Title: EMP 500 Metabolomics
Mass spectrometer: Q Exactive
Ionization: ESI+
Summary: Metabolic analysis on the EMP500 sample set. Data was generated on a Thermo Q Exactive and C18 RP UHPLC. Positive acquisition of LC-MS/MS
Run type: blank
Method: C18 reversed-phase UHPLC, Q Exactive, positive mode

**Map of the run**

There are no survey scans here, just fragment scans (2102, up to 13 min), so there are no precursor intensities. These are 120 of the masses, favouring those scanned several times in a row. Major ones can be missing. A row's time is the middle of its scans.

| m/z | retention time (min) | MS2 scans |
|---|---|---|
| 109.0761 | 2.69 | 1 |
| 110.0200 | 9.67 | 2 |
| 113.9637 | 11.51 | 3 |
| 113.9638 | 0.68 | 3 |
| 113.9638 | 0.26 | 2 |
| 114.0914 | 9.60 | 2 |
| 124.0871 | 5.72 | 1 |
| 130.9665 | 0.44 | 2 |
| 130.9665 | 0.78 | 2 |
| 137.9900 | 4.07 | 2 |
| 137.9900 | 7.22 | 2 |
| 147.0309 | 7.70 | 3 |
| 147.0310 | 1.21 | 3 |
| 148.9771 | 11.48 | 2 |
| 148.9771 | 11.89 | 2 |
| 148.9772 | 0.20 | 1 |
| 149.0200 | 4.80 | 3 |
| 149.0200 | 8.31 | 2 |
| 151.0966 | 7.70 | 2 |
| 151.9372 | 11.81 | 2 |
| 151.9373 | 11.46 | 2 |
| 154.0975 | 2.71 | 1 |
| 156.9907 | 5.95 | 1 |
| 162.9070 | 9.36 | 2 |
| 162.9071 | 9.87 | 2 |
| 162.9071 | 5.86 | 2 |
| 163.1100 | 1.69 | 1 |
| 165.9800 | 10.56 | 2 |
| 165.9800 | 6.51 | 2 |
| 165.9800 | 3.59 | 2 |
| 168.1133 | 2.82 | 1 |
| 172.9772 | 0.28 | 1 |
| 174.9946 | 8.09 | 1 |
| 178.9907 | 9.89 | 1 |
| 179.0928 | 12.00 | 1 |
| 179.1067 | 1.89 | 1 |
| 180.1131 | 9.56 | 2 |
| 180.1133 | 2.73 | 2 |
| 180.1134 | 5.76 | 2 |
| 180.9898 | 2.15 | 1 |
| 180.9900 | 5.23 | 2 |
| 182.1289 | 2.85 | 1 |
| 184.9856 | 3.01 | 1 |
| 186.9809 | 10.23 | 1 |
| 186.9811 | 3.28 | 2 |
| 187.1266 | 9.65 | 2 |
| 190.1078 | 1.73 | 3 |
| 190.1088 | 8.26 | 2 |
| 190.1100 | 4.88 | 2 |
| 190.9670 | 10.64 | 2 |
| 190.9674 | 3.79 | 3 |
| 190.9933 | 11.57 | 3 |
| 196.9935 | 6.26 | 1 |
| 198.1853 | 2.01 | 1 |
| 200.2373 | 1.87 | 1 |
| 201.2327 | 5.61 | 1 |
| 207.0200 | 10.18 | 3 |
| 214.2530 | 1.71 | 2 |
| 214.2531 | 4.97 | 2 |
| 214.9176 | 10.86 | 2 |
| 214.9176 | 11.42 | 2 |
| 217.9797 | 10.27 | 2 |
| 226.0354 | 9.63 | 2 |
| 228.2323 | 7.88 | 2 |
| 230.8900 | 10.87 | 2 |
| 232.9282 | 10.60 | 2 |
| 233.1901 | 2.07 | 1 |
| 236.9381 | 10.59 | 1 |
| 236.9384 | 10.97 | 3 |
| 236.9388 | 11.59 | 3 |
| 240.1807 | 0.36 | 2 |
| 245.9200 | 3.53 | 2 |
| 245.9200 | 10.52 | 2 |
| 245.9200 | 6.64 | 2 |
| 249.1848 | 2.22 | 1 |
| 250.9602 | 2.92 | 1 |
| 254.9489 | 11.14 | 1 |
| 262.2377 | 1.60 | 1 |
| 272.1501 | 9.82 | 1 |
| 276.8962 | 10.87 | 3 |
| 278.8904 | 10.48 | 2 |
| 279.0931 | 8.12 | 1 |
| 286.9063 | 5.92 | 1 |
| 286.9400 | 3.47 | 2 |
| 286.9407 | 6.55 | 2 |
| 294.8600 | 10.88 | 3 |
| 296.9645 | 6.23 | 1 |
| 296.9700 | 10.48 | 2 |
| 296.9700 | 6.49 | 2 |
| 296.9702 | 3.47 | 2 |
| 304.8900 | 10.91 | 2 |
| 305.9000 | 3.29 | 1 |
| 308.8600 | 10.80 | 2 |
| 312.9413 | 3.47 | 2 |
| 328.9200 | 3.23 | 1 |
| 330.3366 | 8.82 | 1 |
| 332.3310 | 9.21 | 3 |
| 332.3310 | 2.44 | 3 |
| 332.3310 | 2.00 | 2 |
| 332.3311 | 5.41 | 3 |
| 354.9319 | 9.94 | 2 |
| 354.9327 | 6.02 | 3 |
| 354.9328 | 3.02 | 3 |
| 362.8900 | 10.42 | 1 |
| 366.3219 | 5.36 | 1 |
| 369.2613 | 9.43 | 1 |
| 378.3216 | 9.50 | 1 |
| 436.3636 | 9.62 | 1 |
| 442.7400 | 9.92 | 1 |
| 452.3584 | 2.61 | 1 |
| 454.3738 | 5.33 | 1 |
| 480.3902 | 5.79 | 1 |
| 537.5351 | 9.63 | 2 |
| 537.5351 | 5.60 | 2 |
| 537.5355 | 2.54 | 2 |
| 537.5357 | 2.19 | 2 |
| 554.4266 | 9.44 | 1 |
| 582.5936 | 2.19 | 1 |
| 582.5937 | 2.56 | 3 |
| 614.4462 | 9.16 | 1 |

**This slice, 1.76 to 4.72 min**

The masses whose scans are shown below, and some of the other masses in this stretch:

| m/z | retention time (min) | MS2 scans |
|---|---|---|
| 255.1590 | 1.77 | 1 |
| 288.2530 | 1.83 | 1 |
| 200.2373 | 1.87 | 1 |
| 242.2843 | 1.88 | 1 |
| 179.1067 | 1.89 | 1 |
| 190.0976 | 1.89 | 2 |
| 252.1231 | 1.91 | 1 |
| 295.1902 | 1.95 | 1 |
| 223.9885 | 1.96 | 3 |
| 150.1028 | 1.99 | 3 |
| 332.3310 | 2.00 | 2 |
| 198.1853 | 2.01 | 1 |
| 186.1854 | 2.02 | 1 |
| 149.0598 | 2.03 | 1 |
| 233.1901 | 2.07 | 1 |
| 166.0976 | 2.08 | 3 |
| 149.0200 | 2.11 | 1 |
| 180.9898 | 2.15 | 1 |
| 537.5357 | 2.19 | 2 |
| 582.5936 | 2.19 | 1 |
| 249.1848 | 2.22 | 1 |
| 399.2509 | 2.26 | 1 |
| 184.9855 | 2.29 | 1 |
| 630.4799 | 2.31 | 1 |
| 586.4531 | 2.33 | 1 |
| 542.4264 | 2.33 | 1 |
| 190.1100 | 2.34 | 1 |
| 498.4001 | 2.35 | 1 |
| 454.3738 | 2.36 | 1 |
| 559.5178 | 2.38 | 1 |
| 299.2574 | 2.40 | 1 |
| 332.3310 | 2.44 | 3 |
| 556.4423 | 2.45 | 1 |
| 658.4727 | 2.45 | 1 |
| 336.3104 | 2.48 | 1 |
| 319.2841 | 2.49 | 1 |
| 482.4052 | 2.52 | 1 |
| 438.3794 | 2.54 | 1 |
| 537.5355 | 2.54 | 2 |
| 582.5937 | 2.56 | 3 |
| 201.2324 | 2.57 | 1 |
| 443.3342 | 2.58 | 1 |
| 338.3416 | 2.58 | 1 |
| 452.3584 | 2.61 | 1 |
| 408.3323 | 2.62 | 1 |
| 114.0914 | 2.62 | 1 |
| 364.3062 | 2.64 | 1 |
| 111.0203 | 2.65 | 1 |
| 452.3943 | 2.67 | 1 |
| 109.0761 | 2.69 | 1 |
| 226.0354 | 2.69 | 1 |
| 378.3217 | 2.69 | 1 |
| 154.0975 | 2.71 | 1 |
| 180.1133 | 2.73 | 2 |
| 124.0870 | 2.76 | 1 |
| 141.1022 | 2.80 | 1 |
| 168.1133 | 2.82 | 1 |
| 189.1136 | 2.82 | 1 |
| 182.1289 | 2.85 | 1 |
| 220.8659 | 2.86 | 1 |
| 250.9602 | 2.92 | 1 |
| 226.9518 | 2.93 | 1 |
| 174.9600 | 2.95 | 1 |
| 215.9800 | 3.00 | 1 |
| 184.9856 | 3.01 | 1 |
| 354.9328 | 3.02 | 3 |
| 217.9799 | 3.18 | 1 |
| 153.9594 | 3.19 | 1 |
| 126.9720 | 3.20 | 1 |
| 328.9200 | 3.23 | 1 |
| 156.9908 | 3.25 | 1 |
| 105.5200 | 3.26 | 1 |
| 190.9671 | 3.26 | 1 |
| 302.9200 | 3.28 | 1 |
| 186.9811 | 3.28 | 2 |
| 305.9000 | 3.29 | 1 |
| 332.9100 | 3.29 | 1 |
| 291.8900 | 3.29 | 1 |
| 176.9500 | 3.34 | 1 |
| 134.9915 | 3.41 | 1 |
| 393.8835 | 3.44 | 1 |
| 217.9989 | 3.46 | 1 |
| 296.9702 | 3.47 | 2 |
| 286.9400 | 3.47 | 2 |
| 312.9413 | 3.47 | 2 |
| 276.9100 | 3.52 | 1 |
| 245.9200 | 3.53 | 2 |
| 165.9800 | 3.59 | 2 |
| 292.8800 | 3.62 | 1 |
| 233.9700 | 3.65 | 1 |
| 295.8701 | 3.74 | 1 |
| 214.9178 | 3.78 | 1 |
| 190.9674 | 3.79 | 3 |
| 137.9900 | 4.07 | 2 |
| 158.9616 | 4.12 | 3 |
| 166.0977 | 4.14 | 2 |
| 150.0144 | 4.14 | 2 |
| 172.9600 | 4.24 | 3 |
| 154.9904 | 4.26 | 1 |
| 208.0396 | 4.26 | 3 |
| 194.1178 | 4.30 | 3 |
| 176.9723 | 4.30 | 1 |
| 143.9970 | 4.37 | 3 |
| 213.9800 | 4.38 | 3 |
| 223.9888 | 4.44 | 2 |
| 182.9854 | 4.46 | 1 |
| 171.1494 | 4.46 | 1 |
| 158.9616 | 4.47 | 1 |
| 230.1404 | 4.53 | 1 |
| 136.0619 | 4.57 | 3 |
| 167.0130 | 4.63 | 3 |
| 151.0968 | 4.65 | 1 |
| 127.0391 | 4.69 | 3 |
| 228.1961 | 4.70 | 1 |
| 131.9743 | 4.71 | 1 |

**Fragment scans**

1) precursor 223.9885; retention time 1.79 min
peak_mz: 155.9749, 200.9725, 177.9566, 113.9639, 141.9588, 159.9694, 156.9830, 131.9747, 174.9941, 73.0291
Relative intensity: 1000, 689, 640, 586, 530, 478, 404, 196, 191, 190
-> Likely inorganic or metal-containing ion. Estimated probability 0.80.

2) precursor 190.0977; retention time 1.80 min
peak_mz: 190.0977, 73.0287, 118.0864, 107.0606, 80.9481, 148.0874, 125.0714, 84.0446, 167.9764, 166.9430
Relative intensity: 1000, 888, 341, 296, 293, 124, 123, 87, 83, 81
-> Composition C10H12N3O+; not identified further. A better scan would help confirm this.

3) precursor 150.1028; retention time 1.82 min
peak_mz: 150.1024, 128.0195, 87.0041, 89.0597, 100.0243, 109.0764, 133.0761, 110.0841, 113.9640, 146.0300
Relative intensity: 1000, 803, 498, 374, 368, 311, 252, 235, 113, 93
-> Tentative composition C8H12N3+. This spectrum alone may not be enough to confirm it.

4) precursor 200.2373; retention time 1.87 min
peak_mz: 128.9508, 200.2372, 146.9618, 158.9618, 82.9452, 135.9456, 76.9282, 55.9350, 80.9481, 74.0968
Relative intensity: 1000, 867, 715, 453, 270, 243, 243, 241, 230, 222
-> Tentative composition C13H30N+. Much of the strong signal is not assigned to this ion.

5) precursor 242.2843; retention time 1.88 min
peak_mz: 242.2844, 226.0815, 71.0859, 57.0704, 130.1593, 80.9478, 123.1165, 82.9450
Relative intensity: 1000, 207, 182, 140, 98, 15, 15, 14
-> Composition C16H36N+; not identified further. Estimated probability 1.00. Class: Organonitrogen compounds.
Annotated peaks: 242.2844 precursor | 130.1593 C8H20N+ loss of C8H16 | 71.0859 C5H11+ loss of C11H25N | 57.0704 C4H9+ loss of C12H27N

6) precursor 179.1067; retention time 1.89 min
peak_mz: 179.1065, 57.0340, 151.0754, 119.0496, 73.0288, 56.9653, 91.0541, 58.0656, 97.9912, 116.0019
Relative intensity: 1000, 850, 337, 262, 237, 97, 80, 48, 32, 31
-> C11H15O2+; most likely C11H14O2 as [M+H]+. No structure assigned. Estimated probability 0.85.
Annotated peaks: 179.1065 precursor | 151.0754 C9H11O2+ loss of C2H4 | 119.0496 C8H7O+ loss of C3H8O | 91.0541 C7H7+ loss of C4H8O2 | 73.0288 C3H5O2+ loss of C8H10 | 57.0340 C3H5O+ loss of C8H10O

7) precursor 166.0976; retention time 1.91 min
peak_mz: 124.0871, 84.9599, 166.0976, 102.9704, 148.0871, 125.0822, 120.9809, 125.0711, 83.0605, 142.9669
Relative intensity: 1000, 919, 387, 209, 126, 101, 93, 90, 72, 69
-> Tentative composition C8H12N3O+.

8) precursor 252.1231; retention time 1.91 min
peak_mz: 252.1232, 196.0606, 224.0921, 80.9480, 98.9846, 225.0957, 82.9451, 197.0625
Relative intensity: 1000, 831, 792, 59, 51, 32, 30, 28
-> Likely CCOC(=O)c1cc(C(=O)OCC)c(C)nc1C (C13H17NO4, [M+H]+). Estimated probability 0.73. Class: Pyridines and derivatives.
Chance of each structure for C13H17NO4 [M+H]+: CCOC(=O)c1cc(C(=O)OCC)c(C)nc1C, p=73% | diethyl 2-ethylpyridine-3,5-dicarboxylate, CCOC(=O)c1cnc(CC)c(C(=O)OCC)c1, p=8% | none of these, p=19%
Annotated peaks: 252.1232 precursor | 224.0921 C11H14NO4+ loss of C2H4 | 196.0606 C9H10NO4+ loss of C4H8

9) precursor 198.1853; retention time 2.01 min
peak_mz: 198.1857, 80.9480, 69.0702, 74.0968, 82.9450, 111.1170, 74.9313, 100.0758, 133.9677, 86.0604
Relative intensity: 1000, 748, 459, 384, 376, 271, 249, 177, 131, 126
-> C12H24NO+; most likely C12H23NO as [M+H]+. No structure assigned.

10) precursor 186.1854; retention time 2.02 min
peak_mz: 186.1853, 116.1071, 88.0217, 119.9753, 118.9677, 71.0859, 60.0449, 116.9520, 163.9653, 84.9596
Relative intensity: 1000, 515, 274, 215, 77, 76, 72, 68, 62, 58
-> C11H24NO+; most likely C11H23NO as [M+H]+. No structure assigned.

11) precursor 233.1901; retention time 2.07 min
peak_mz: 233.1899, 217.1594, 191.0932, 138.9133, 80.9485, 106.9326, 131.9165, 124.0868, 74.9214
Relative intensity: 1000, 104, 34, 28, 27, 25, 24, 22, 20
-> C16H25O+; most likely C16H24O as [M+H]+. No structure assigned.

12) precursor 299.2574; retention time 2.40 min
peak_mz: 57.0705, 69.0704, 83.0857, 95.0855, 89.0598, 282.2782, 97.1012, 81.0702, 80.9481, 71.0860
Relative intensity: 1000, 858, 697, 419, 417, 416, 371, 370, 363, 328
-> Composition C18H35O3+; not identified further. A better scan would help confirm this. Estimated probability 0.92.
Annotated peaks: 97.1012 C7H13+ | 95.0855 C7H11+ | 83.0857 C6H11+ | 81.0702 C6H9+ | 71.0860 C5H11+ | 69.0704 C5H9+ | 57.0705 C4H9+

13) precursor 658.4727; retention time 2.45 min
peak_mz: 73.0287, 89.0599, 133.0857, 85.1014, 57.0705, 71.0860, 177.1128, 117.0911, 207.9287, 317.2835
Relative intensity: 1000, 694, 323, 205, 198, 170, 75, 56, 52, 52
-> Tentative composition C32H68NO12+. Estimated probability 0.67.
Annotated peaks: 317.2835 C22H37O+ | 177.1128 C8H17O4+ | 133.0857 C6H13O3+ | 117.0911 C6H13O2+ | 89.0599 C4H9O2+ | 85.1014 C6H13+ | 73.0287 C3H5O2+ | 71.0860 C5H11+ | 57.0705 C4H9+

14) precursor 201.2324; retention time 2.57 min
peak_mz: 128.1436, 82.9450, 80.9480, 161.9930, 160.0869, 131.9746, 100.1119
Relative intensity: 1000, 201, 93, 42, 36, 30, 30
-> C12H29N2+; most likely C12H28N2 as [M+H]+. No structure assigned. Estimated probability 0.84. Class: Organonitrogen compounds.
Annotated peaks: 128.1436 C8H18N+ loss of C4H11N

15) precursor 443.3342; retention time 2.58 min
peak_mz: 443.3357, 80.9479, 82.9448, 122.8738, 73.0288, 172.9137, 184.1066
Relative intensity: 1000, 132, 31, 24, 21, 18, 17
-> Composition C23H48NaO6+; not identified further. Another ion of the same compound would help confirm this.

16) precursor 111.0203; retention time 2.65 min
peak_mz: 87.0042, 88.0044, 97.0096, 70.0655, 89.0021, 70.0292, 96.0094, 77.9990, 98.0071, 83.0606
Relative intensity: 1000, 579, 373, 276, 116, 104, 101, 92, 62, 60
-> No confident match or formula.

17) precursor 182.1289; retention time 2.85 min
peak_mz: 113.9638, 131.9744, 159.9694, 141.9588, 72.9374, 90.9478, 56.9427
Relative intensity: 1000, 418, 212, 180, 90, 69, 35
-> Composition C9H16N3O+; not identified further. Another ion of the same compound would help confirm this. Much of the strong signal is not assigned to this ion.

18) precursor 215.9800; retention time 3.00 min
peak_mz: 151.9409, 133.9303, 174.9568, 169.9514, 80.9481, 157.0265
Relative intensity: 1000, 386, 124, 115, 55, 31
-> Likely inorganic or metal-containing ion. Estimated probability 0.80.

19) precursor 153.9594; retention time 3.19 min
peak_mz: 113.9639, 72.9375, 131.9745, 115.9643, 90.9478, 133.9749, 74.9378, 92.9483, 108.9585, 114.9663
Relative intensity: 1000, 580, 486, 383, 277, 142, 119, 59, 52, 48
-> Likely inorganic or metal-containing ion. Estimated probability 0.80.

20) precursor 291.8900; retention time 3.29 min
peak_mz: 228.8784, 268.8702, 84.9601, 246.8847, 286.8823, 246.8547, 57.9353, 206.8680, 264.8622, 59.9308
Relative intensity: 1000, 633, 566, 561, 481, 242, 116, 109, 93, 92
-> Likely inorganic or metal-containing ion. Estimated probability 0.80.

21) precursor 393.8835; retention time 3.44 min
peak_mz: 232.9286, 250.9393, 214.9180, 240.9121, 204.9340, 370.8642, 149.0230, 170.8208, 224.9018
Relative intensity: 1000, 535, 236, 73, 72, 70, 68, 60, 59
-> Likely inorganic or metal-containing ion. Estimated probability 0.80.

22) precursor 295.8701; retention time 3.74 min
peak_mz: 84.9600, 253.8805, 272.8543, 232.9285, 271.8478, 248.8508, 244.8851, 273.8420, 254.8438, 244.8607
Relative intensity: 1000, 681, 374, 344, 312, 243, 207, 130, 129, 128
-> Likely inorganic or metal-containing ion. Estimated probability 0.80.

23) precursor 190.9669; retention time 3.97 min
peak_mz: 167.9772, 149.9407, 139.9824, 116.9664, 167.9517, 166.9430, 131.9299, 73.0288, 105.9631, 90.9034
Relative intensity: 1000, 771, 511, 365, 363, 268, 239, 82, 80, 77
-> Likely inorganic or metal-containing ion. Estimated probability 0.80.

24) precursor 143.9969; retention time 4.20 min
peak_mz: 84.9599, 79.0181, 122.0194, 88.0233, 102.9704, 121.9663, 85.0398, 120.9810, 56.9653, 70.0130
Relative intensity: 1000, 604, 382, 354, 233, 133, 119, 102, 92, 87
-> Likely inorganic or metal-containing ion. A better scan would help confirm this. Estimated probability 0.78.

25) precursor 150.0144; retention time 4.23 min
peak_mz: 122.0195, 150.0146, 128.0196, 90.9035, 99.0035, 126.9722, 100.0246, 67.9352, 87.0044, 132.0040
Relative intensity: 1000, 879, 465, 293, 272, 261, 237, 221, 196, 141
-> Likely inorganic or metal-containing ion. A better scan would help confirm this. Estimated probability 0.78.

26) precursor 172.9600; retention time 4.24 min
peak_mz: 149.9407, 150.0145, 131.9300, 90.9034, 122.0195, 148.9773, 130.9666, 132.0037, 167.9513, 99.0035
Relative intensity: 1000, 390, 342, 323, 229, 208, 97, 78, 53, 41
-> Likely inorganic or metal-containing ion. Estimated probability 0.80.

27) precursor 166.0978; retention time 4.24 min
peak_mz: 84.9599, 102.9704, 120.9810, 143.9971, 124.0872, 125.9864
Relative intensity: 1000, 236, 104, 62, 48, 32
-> Tentative composition C8H12N3O+. This spectrum alone may not be enough to confirm it. Much of the strong signal is not assigned to this ion.

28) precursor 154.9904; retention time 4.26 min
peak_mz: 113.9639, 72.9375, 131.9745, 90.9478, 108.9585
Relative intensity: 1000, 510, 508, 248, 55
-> Likely inorganic or metal-containing ion. Estimated probability 0.80.

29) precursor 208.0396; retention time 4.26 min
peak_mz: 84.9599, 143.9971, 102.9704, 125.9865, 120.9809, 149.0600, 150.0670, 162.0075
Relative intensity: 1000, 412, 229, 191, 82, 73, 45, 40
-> Probably not a sample metabolite as such: calcium adduct ion, CaC7H10N3O2+. Estimated probability 0.80.

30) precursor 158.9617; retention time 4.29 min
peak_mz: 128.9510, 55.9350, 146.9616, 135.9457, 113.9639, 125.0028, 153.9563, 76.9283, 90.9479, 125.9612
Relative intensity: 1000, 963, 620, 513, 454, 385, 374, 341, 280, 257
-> Likely salt cluster ion. Estimated probability 0.80.

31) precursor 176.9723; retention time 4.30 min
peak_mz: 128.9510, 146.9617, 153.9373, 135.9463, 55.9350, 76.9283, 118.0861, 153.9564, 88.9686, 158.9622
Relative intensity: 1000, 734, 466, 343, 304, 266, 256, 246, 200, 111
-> Likely inorganic or metal-containing ion. Estimated probability 0.80.

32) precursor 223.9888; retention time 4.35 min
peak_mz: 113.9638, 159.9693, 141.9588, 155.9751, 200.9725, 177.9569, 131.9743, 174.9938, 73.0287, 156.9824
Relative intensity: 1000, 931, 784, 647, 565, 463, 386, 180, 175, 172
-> Likely inorganic or metal-containing ion. Estimated probability 0.80.

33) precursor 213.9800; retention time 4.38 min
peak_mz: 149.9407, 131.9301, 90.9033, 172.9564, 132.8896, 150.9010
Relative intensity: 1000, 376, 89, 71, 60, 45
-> Likely inorganic or metal-containing ion. Estimated probability 0.80.

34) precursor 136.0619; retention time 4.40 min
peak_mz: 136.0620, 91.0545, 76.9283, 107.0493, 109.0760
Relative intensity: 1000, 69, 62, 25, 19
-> Tentative composition C5H6N5+. A better scan would help confirm this.

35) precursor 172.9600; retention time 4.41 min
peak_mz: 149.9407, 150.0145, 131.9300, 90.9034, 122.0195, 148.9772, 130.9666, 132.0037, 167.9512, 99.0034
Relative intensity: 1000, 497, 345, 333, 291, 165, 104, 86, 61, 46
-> Likely inorganic or metal-containing ion. Estimated probability 0.80.

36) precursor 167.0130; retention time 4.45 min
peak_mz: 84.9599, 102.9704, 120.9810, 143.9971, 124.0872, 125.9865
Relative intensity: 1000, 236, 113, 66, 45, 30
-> Likely inorganic or metal-containing ion. Estimated probability 0.80.

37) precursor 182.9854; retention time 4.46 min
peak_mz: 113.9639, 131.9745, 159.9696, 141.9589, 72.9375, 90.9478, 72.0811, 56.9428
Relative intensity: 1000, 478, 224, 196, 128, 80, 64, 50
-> Likely inorganic or metal-containing ion. Estimated probability 0.80.

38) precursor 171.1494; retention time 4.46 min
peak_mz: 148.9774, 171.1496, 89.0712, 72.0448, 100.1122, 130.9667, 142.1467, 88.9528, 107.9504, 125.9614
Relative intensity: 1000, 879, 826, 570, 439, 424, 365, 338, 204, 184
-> C9H19N2O+; most likely C9H18N2O as [M+H]+. No structure assigned.

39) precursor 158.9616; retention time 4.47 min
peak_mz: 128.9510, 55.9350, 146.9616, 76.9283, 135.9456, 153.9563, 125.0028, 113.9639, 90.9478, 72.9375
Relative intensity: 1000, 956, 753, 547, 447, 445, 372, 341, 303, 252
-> Likely salt cluster ion. Estimated probability 0.80.

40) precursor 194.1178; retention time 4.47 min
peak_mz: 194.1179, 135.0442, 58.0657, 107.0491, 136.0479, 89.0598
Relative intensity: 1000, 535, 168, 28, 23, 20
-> Tentatively (4-carboxyphenyl)methyl-trimethylazanium, C[N+](C)(C)Cc1ccc(C(=O)O)cc1 (C11H16NO2, [M]+). Estimated probability 0.58.
Chance of each structure for C11H16NO2 [M]+: (4-carboxyphenyl)methyl-trimethylazanium, C[N+](C)(C)Cc1ccc(C(=O)O)cc1, p=58% | (3-carboxyphenyl)methyl-trimethylazanium, C[N+](C)(C)Cc1cccc(C(=O)O)c1, p=6% | none of these, p=36%
Annotated peaks: 194.1179 precursor | 135.0442 C8H7O2+ loss of C3H9N | 107.0491 C7H7O+ loss of C4H9NO | 58.0657 C3H8N+ loss of C8H8O2

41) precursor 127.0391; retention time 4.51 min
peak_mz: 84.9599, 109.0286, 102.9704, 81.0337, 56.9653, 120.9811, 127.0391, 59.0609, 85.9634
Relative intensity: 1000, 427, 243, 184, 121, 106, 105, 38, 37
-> Tentative composition C6H7O3+. Much of the strong signal is not assigned to this ion.

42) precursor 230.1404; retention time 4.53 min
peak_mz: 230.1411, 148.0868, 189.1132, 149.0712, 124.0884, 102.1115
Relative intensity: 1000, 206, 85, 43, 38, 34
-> Tentative composition C12H16N5+. Estimated probability 0.71.
Annotated peaks: 230.1411 precursor | 189.1132 C10H13N4+ loss of C2H3N | 148.0868 C8H10N3+ loss of C4H6N2

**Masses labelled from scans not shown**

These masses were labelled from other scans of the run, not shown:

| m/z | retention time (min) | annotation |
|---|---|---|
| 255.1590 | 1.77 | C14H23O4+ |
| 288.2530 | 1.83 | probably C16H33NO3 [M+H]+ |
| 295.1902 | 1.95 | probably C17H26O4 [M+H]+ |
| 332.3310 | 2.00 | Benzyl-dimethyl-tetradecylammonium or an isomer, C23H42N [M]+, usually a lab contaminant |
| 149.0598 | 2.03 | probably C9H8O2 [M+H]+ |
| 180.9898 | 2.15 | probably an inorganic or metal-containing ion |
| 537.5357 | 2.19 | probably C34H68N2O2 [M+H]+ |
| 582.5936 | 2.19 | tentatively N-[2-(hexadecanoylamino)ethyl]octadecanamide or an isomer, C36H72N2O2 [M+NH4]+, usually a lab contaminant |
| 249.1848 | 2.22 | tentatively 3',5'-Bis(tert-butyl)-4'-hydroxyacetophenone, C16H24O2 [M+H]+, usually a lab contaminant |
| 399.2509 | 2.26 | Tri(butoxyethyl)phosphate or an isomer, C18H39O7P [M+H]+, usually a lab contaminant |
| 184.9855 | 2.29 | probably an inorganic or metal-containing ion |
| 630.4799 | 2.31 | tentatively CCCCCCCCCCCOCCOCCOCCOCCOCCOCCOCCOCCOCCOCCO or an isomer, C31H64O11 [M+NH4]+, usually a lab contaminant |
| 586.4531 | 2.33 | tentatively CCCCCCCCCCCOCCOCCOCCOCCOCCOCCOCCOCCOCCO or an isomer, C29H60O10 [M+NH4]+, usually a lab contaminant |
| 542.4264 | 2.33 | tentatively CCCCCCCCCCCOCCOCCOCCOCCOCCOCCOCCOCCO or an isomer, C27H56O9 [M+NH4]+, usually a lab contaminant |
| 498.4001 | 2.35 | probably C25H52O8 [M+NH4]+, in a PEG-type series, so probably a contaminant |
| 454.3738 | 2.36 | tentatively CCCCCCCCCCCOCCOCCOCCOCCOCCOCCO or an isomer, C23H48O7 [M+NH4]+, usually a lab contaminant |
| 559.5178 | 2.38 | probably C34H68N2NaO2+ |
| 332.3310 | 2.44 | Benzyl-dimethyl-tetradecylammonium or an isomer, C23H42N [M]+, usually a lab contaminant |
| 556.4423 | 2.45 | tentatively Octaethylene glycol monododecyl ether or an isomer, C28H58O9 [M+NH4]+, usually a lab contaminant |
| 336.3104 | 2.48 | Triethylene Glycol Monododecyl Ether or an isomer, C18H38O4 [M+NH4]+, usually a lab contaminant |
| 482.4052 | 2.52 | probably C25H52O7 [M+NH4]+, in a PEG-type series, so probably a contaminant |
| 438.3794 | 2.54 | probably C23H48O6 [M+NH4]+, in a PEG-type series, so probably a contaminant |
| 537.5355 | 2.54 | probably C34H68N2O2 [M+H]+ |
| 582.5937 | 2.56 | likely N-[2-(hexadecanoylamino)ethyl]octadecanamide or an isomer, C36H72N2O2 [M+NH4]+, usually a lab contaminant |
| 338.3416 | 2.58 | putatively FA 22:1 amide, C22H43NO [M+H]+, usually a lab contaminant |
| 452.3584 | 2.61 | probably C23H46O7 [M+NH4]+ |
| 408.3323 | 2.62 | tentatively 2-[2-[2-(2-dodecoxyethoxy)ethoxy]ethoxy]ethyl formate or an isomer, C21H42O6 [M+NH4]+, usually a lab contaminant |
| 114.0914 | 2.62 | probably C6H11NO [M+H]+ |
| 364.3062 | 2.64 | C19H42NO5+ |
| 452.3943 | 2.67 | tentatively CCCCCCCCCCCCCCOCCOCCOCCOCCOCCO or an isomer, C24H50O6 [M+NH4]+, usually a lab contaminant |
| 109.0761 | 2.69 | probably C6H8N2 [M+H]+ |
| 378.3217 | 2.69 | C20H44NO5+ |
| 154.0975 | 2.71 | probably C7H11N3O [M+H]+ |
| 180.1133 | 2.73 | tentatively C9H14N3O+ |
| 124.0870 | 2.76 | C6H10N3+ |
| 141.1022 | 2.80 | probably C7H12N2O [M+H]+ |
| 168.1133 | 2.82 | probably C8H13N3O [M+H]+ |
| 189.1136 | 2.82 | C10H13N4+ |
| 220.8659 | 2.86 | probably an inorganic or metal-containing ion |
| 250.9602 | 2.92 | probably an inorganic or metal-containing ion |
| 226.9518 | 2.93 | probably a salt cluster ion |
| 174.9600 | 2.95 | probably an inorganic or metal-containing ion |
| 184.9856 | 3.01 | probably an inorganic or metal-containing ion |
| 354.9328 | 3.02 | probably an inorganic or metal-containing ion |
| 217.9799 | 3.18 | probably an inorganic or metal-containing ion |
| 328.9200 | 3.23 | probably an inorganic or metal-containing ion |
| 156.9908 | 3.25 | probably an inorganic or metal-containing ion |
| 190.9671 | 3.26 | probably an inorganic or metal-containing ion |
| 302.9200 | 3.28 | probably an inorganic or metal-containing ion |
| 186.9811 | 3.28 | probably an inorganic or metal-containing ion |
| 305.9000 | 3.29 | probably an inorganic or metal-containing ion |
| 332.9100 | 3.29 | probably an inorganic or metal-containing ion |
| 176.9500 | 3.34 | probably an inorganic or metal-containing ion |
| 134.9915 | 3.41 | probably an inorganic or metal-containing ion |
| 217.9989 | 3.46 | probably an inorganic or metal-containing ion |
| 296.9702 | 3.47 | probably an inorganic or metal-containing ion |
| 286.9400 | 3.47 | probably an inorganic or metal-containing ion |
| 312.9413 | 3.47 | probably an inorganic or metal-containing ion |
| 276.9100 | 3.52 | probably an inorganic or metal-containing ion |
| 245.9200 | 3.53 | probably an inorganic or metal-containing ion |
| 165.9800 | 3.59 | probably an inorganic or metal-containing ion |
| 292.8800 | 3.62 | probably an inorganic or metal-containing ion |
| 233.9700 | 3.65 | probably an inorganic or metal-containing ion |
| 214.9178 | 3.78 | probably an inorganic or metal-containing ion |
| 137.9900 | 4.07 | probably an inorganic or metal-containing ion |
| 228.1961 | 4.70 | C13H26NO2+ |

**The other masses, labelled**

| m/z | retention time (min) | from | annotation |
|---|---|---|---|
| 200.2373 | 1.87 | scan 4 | tentatively C13H30N+ (the spectrum may be mixed) |
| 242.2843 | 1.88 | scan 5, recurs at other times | C16H36N+ (perhaps background, or a peak's tail) |
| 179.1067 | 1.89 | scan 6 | probably C11H14O2 [M+H]+ |
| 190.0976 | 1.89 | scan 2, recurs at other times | probably C10H12N3O+ (perhaps background, or a peak's tail) |
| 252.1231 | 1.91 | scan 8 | likely CCOC(=O)c1cc(C(=O)OCC)c(C)nc1C, C13H17NO4 [M+H]+ |
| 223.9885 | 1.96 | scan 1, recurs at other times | probably an inorganic or metal-containing ion (perhaps background, or a peak's tail) |
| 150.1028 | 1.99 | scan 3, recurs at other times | tentatively C8H12N3+ (perhaps background, or a peak's tail) |
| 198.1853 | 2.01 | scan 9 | probably C12H23NO [M+H]+ |
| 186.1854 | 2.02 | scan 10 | probably C11H23NO [M+H]+ |
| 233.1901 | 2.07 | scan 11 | probably C16H24O [M+H]+ |
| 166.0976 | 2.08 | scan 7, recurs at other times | tentatively C8H12N3O+ (perhaps background, or a peak's tail) |
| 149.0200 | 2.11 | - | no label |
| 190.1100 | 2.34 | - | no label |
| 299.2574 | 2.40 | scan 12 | probably C18H35O3+ |
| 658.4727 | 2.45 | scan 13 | tentatively C32H68NO12+ |
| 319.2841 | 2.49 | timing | probably [M+H]+ of the molecule that gives 336.3104 (Triethylene Glycol Monododecyl Ether or an isomer), usually a lab contaminant |
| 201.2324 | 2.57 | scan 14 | probably C12H28N2 [M+H]+ |
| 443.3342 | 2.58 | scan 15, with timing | probably [M+Na]+ of the molecule that gives 438.3794 (C23H48O6), in a PEG-type series, so probably a contaminant |
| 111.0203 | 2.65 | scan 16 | no label |
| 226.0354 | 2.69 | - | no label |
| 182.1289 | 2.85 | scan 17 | probably C9H16N3O+ (the spectrum may be mixed) |
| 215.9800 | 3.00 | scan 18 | probably an inorganic or metal-containing ion |
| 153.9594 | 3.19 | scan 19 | probably an inorganic or metal-containing ion |
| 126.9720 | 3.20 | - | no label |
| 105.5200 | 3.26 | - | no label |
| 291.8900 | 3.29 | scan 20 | probably an inorganic or metal-containing ion |
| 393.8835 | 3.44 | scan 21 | probably an inorganic or metal-containing ion |
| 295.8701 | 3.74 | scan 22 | probably an inorganic or metal-containing ion |
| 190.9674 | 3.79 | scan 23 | probably an inorganic or metal-containing ion |
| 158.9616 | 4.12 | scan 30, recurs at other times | probably a salt cluster ion (perhaps background, or a peak's tail) |
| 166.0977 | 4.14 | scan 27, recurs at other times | tentatively C8H12N3O+ (the spectrum may be mixed) (perhaps background, or a peak's tail) |
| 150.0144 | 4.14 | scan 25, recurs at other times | probably an inorganic or metal-containing ion (perhaps background, or a peak's tail) |
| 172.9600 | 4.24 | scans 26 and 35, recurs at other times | probably an inorganic or metal-containing ion (perhaps background, or a peak's tail) |
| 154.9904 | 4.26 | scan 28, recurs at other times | probably an inorganic or metal-containing ion (perhaps background, or a peak's tail) |
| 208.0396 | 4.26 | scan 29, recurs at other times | probably a calcium adduct ion (perhaps background, or a peak's tail) |
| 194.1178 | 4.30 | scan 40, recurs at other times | tentatively (4-carboxyphenyl)methyl-trimethylazanium, C11H16NO2 [M]+, usually a lab contaminant (perhaps background, or a peak's tail) |
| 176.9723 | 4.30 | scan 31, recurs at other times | probably an inorganic or metal-containing ion (perhaps background, or a peak's tail) |
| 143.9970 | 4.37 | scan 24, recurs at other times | probably an inorganic or metal-containing ion (perhaps background, or a peak's tail) |
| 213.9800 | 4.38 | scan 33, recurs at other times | probably an inorganic or metal-containing ion (perhaps background, or a peak's tail) |
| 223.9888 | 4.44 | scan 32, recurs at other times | probably an inorganic or metal-containing ion (perhaps background, or a peak's tail) |
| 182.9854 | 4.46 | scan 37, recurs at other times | probably an inorganic or metal-containing ion (perhaps background, or a peak's tail) |
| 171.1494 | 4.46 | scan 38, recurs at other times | probably C9H18N2O [M+H]+ (perhaps background, or a peak's tail) |
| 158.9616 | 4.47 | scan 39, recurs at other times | probably a salt cluster ion (perhaps background, or a peak's tail) |
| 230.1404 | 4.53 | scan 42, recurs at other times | tentatively C12H16N5+ (perhaps background, or a peak's tail) |
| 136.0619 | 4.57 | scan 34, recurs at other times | tentatively C5H6N5+ (perhaps background, or a peak's tail) |
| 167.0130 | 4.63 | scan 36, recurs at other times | probably an inorganic or metal-containing ion (perhaps background, or a peak's tail) |
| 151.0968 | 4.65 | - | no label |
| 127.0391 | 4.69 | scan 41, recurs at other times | tentatively C6H7O3+ (the spectrum may be mixed) (perhaps background, or a peak's tail) |
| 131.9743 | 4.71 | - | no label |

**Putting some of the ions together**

- At 2.48 min, 2 masses probably come from one molecule, Triethylene Glycol Monododecyl Ether or an isomer (C18H38O4), usually a lab contaminant: 336.3104 [M+NH4]+ and 319.2841 [M+H]+.
- At 2.54 min, 2 masses probably come from one molecule, C23H48O6, in a PEG-type series, so probably a contaminant: 438.3794 [M+NH4]+ and 443.3342 [M+Na]+.